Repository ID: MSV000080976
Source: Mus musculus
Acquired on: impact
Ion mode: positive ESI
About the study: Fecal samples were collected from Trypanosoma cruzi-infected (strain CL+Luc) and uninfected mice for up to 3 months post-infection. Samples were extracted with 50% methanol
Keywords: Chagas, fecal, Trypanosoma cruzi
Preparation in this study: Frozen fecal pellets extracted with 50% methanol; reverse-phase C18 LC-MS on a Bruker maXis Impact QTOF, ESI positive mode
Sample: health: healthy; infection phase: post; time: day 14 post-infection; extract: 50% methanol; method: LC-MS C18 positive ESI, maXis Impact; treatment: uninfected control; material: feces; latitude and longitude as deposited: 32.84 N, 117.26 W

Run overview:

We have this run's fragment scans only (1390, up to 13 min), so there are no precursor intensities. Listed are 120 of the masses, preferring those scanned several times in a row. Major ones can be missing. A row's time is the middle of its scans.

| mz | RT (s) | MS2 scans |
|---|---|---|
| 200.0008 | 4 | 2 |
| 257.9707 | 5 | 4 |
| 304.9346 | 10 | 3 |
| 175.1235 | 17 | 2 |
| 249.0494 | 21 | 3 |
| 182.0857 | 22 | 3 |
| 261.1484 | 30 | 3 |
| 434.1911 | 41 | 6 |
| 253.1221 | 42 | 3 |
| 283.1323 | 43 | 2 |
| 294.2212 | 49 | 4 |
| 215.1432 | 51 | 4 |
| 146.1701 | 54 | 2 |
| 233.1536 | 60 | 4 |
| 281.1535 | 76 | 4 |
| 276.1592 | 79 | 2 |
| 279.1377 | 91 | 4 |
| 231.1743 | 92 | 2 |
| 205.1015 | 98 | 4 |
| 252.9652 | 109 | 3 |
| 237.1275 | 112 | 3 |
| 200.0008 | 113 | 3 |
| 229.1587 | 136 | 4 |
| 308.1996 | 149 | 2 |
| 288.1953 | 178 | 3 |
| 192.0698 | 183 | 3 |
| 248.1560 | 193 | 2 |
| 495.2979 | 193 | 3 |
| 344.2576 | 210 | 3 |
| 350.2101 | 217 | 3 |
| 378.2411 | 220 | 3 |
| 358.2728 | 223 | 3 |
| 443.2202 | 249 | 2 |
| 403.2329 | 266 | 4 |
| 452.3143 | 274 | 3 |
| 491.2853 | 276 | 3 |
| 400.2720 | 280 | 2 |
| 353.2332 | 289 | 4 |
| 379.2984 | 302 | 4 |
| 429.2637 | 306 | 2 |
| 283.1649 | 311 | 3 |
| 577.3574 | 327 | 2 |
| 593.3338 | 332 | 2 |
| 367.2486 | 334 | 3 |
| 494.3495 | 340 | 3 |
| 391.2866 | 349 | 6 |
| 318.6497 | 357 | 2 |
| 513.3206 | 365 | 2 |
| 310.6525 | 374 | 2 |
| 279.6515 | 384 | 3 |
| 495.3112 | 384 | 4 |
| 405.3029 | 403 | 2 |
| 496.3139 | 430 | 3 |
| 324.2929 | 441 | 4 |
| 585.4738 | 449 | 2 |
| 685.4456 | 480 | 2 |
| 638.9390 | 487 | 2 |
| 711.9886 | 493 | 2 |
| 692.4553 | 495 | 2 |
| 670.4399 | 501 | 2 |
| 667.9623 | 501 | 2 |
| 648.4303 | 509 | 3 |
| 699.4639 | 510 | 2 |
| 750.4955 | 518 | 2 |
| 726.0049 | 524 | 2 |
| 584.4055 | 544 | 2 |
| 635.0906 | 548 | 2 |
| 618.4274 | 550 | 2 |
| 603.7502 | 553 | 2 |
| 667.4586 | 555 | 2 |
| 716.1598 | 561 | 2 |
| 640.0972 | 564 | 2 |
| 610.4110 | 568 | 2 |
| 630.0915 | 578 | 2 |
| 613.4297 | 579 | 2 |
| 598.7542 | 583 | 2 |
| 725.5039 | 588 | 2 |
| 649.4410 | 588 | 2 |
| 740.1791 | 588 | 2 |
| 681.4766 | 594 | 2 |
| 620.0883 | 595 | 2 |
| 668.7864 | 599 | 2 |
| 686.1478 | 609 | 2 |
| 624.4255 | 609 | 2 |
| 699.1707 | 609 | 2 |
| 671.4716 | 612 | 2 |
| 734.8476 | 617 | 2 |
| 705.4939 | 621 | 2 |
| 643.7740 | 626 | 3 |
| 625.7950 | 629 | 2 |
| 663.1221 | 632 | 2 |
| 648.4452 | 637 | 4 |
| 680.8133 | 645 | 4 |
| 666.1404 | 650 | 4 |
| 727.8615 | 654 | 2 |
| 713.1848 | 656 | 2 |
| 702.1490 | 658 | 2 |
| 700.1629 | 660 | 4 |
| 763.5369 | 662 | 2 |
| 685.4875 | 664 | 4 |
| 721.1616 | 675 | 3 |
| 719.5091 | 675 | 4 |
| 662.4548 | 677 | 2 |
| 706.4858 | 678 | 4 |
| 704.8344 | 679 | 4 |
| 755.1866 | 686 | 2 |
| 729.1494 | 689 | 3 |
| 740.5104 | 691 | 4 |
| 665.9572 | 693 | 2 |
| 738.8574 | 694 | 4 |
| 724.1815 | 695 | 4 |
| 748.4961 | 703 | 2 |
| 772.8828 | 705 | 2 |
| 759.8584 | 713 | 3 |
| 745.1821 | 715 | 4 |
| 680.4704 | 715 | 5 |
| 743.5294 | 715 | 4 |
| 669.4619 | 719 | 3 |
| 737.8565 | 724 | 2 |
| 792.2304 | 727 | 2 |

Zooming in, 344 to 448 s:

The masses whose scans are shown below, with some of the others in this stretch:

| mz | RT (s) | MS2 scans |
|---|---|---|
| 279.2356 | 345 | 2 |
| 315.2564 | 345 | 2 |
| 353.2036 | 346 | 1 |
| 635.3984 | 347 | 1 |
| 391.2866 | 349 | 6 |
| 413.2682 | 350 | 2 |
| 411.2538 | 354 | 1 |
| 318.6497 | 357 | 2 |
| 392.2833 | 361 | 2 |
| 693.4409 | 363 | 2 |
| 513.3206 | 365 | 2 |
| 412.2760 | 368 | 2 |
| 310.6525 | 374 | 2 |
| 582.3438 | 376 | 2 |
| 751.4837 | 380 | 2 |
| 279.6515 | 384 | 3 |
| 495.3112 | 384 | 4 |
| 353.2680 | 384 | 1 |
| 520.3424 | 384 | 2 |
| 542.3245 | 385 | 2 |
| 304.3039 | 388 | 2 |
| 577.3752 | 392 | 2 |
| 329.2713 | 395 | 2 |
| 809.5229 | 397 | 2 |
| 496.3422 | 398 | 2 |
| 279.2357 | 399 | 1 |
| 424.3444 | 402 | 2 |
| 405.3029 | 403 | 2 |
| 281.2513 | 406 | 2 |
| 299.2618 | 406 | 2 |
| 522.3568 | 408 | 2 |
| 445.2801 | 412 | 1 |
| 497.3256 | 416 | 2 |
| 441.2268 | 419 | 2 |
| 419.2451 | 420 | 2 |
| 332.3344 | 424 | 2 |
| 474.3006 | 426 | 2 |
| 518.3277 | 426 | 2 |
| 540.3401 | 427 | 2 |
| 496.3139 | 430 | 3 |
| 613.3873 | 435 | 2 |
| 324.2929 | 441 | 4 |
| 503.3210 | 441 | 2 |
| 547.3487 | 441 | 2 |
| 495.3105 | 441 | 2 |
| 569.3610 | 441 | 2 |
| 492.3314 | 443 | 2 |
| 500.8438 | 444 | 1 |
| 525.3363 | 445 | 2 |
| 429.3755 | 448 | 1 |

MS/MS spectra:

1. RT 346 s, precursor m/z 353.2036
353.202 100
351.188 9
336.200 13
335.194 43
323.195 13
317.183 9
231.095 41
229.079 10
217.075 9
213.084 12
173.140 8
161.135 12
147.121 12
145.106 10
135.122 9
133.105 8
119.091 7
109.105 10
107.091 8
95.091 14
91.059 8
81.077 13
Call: Precursor loses H2O to 335.194, CH2O to 323.195, 2 H2O to 317.183, C6H12O6 to 173.140. Formula: undetermined. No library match.

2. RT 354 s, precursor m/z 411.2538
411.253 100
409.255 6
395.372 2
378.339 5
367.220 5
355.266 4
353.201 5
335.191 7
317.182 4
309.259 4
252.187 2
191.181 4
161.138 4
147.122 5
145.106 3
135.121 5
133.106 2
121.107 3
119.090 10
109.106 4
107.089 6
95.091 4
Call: Ion formula probably C24H36NaO4+. This scan alone may not settle the call.

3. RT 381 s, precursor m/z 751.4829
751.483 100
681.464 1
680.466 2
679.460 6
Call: Ion formula probably C36H72NaO14+. Another ion of the same compound would help confirm this. Estimated probability 0.81.
Peak assignments:
  679.460 = C33H68NaO12+ loss of C3H4O2
  751.483 = C36H72NaO14+ (precursor)

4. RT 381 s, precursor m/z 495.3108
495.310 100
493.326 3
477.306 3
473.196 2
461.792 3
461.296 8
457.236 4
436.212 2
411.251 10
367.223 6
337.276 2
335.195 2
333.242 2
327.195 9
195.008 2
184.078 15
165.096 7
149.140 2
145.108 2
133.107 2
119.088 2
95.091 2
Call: Fragments with one fitting formula: 149.140 C5H17N4O+, 145.108 C5H13N4O+. Formula: undetermined. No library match.

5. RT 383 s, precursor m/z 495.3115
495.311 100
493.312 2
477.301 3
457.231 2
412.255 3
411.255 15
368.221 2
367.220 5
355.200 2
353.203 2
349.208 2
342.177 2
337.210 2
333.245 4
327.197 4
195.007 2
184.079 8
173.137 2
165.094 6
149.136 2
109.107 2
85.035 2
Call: Precursor loses H2O to 477.301. Formula: undetermined. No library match.

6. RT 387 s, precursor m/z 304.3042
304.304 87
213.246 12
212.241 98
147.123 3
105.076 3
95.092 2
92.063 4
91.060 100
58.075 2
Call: Ion formula probably C21H38N+. This scan alone may not settle the call. Some main peaks are unassigned, so the spectrum may be mixed.

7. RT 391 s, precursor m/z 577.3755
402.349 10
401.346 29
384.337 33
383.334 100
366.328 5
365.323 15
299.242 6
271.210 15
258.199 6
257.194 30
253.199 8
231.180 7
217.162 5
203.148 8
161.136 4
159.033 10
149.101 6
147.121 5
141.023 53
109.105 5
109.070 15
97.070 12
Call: Likely formula C33H52O8 ([M+H]+, ion C33H53O8+). Estimated probability 0.87.
Peak assignments:
  257.194 = C18H25O+
  299.242 = C21H31O+
  365.323 = C27H41+
  383.334 = C27H43O+
  401.346 = C27H45O2+

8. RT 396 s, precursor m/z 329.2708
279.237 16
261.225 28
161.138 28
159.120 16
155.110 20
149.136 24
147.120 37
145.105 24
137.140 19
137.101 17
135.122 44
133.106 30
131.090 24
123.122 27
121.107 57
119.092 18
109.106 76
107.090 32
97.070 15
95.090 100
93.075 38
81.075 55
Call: The ion is C19H37O4+. Some main peaks are unassigned, so the spectrum may be mixed.

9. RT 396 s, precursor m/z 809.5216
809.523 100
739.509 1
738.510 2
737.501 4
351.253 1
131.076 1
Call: Ion formula probably C39H78NaO15+. Another ion of the same compound would help confirm this. Estimated probability 0.65.
Peak assignments:
  737.501 = C36H74NaO13+ loss of C3H4O2
  809.523 = C39H78NaO15+ (precursor)

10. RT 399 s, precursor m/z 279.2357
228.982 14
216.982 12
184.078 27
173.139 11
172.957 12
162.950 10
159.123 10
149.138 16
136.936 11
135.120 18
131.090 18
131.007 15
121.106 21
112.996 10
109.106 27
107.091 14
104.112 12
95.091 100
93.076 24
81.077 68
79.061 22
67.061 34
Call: The ion is C18H31O2+. Some main peaks are unassigned, so the spectrum may be mixed.

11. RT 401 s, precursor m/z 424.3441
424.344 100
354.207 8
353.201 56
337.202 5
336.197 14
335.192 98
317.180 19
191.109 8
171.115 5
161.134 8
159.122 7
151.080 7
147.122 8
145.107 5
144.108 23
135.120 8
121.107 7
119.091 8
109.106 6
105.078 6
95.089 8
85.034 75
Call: Ion formula probably C25H46NO4+. Some main peaks are unassigned, so the spectrum may be mixed.

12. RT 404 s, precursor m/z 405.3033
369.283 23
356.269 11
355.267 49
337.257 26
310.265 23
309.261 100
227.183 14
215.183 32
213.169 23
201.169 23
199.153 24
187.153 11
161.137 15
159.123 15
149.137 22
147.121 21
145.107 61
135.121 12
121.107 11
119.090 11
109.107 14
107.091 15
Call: The ion is C25H41O4+. This scan alone may not settle the call. Some main peaks are unassigned, so the spectrum may be mixed.

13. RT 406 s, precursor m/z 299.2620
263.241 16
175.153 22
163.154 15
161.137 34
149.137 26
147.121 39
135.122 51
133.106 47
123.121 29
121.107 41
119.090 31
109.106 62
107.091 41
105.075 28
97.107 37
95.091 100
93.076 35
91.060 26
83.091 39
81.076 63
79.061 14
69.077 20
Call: The ion is C18H35O3+. This scan alone may not settle the call. Some main peaks are unassigned, so the spectrum may be mixed.

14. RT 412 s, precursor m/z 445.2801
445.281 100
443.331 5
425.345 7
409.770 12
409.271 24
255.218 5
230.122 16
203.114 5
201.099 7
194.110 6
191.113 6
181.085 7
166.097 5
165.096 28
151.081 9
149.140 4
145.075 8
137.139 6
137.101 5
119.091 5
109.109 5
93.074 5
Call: Fragments with one fitting formula: 149.140 C5H17N4O+. Formula: undetermined. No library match.

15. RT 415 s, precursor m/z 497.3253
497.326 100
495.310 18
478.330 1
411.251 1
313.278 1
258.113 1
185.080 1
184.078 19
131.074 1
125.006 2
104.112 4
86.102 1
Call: Ion formula probably C29H46NaO5+. This scan alone may not settle the call.

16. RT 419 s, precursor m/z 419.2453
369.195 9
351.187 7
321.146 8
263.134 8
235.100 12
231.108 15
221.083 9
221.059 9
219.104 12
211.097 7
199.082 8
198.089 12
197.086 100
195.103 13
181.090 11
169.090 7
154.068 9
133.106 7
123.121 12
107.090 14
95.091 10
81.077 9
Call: Ion formula probably C24H35O6+. This scan alone may not settle the call. Some main peaks are unassigned, so the spectrum may be mixed.

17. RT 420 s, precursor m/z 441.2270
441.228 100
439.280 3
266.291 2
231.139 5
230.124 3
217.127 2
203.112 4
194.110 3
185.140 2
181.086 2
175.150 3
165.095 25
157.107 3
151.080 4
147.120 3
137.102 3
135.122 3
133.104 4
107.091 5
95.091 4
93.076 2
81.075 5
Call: The ion is C24H34NaO6+. This scan alone may not settle the call.

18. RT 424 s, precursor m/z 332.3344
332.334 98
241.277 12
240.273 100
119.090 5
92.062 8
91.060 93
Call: The ion is C23H42N+. This scan alone may not settle the call. Some main peaks are unassigned, so the spectrum may be mixed.

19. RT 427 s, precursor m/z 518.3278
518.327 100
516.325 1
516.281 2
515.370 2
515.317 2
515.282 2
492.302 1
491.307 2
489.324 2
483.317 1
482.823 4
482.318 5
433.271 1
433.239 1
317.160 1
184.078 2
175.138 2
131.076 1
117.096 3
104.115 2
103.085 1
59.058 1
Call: Ion formula probably C26H49NO7P+. This scan alone may not settle the call.

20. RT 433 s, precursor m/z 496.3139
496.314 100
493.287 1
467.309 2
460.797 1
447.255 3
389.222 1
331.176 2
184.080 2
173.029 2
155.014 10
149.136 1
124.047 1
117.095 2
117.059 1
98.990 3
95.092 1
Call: Ion formula probably C24H48O8P+. The selected precursor is its M+1 isotope peak.

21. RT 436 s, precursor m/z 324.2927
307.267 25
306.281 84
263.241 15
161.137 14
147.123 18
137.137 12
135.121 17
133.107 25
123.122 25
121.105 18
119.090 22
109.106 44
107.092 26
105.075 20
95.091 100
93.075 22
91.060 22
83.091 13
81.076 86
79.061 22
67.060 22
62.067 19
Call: The ion is C20H38NO2+. This scan alone may not settle the call. Some main peaks are unassigned, so the spectrum may be mixed.

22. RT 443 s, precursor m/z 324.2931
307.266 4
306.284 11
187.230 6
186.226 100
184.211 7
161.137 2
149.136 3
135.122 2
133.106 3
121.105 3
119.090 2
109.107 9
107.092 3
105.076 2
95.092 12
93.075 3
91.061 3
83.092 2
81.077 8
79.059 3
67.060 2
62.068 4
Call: The ion is C20H38NO2+. Some main peaks are unassigned, so the spectrum may be mixed.

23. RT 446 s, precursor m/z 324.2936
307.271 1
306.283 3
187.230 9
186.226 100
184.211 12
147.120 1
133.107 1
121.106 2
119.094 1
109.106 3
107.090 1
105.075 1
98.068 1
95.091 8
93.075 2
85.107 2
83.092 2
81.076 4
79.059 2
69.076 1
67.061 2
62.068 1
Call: The ion is C20H38NO2+. Some main peaks are unassigned, so the spectrum may be mixed.

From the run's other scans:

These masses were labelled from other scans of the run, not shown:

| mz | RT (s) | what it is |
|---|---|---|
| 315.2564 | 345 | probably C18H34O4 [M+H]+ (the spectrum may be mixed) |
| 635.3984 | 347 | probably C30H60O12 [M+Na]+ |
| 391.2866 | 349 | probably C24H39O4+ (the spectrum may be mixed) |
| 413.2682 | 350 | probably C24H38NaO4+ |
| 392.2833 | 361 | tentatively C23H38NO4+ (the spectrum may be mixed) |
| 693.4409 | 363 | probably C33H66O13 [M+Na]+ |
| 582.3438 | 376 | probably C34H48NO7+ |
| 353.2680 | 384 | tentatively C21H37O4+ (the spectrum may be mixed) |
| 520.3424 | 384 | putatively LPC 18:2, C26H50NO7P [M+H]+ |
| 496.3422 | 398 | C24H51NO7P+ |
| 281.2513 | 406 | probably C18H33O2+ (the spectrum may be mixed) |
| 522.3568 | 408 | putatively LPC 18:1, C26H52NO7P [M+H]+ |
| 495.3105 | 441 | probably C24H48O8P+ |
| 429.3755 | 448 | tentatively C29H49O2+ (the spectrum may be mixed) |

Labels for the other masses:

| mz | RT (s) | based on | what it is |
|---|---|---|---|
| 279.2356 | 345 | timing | probably [M+H-2H2O]+ of the molecule that gives 315.2564 (C18H34O4) |
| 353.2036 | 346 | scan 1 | unlabelled |
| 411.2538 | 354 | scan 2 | tentatively C24H36NaO4+ |
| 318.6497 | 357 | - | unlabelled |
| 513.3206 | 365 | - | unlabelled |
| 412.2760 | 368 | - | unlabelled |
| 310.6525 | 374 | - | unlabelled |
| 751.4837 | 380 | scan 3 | tentatively C36H72NaO14+ |
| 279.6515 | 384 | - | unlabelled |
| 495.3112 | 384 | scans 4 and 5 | unlabelled |
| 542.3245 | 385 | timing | probably [M+Na]+ of the molecule that gives 520.3424 (putatively LPC 18:2) |
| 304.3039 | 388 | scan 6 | tentatively C21H38N+ (the spectrum may be mixed) |
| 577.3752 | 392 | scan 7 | probably C33H52O8 [M+H]+ |
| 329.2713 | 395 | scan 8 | probably C19H37O4+ (the spectrum may be mixed) |
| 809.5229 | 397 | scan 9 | tentatively C39H78NaO15+ |
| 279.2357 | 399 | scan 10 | probably C18H31O2+ (the spectrum may be mixed) |
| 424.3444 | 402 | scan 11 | tentatively C25H46NO4+ (the spectrum may be mixed) |
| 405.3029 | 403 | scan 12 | probably C25H41O4+ (the spectrum may be mixed) |
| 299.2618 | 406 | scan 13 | probably C18H35O3+ (the spectrum may be mixed) |
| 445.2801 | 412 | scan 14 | unlabelled |
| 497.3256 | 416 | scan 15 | tentatively C29H46NaO5+ |
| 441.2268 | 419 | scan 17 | probably C24H34NaO6+ |
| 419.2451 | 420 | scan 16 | tentatively C24H35O6+ (the spectrum may be mixed) |
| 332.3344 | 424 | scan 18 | probably C23H42N+ (the spectrum may be mixed) |
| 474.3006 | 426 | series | likely an ethoxylated polymer, in a series with steps of C2H4O |
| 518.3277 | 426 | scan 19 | tentatively C26H49NO7P+, in a PEG-type series, so probably a contaminant |
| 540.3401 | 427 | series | likely an ethoxylated polymer, in a series with steps of C2H4O |
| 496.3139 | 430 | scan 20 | perhaps an isotope peak of C24H48O8P+, in a PEG-type series, so probably a contaminant |
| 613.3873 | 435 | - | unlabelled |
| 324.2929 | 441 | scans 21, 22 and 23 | probably C20H38NO2+ (the spectrum may be mixed) |
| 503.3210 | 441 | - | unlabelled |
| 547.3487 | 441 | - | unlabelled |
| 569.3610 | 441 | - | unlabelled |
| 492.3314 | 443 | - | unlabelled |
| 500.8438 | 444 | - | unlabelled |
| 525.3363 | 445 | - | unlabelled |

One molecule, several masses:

- At 345 s, 2 masses probably come from one molecule, C18H34O4: 315.2564 [M+H]+ and 279.2356 [M+H-2H2O]+.
- At 384 s, 2 masses probably come from one molecule, putatively LPC 18:2 (C26H50NO7P): 520.3424 [M+H]+ and 542.3245 [M+Na]+.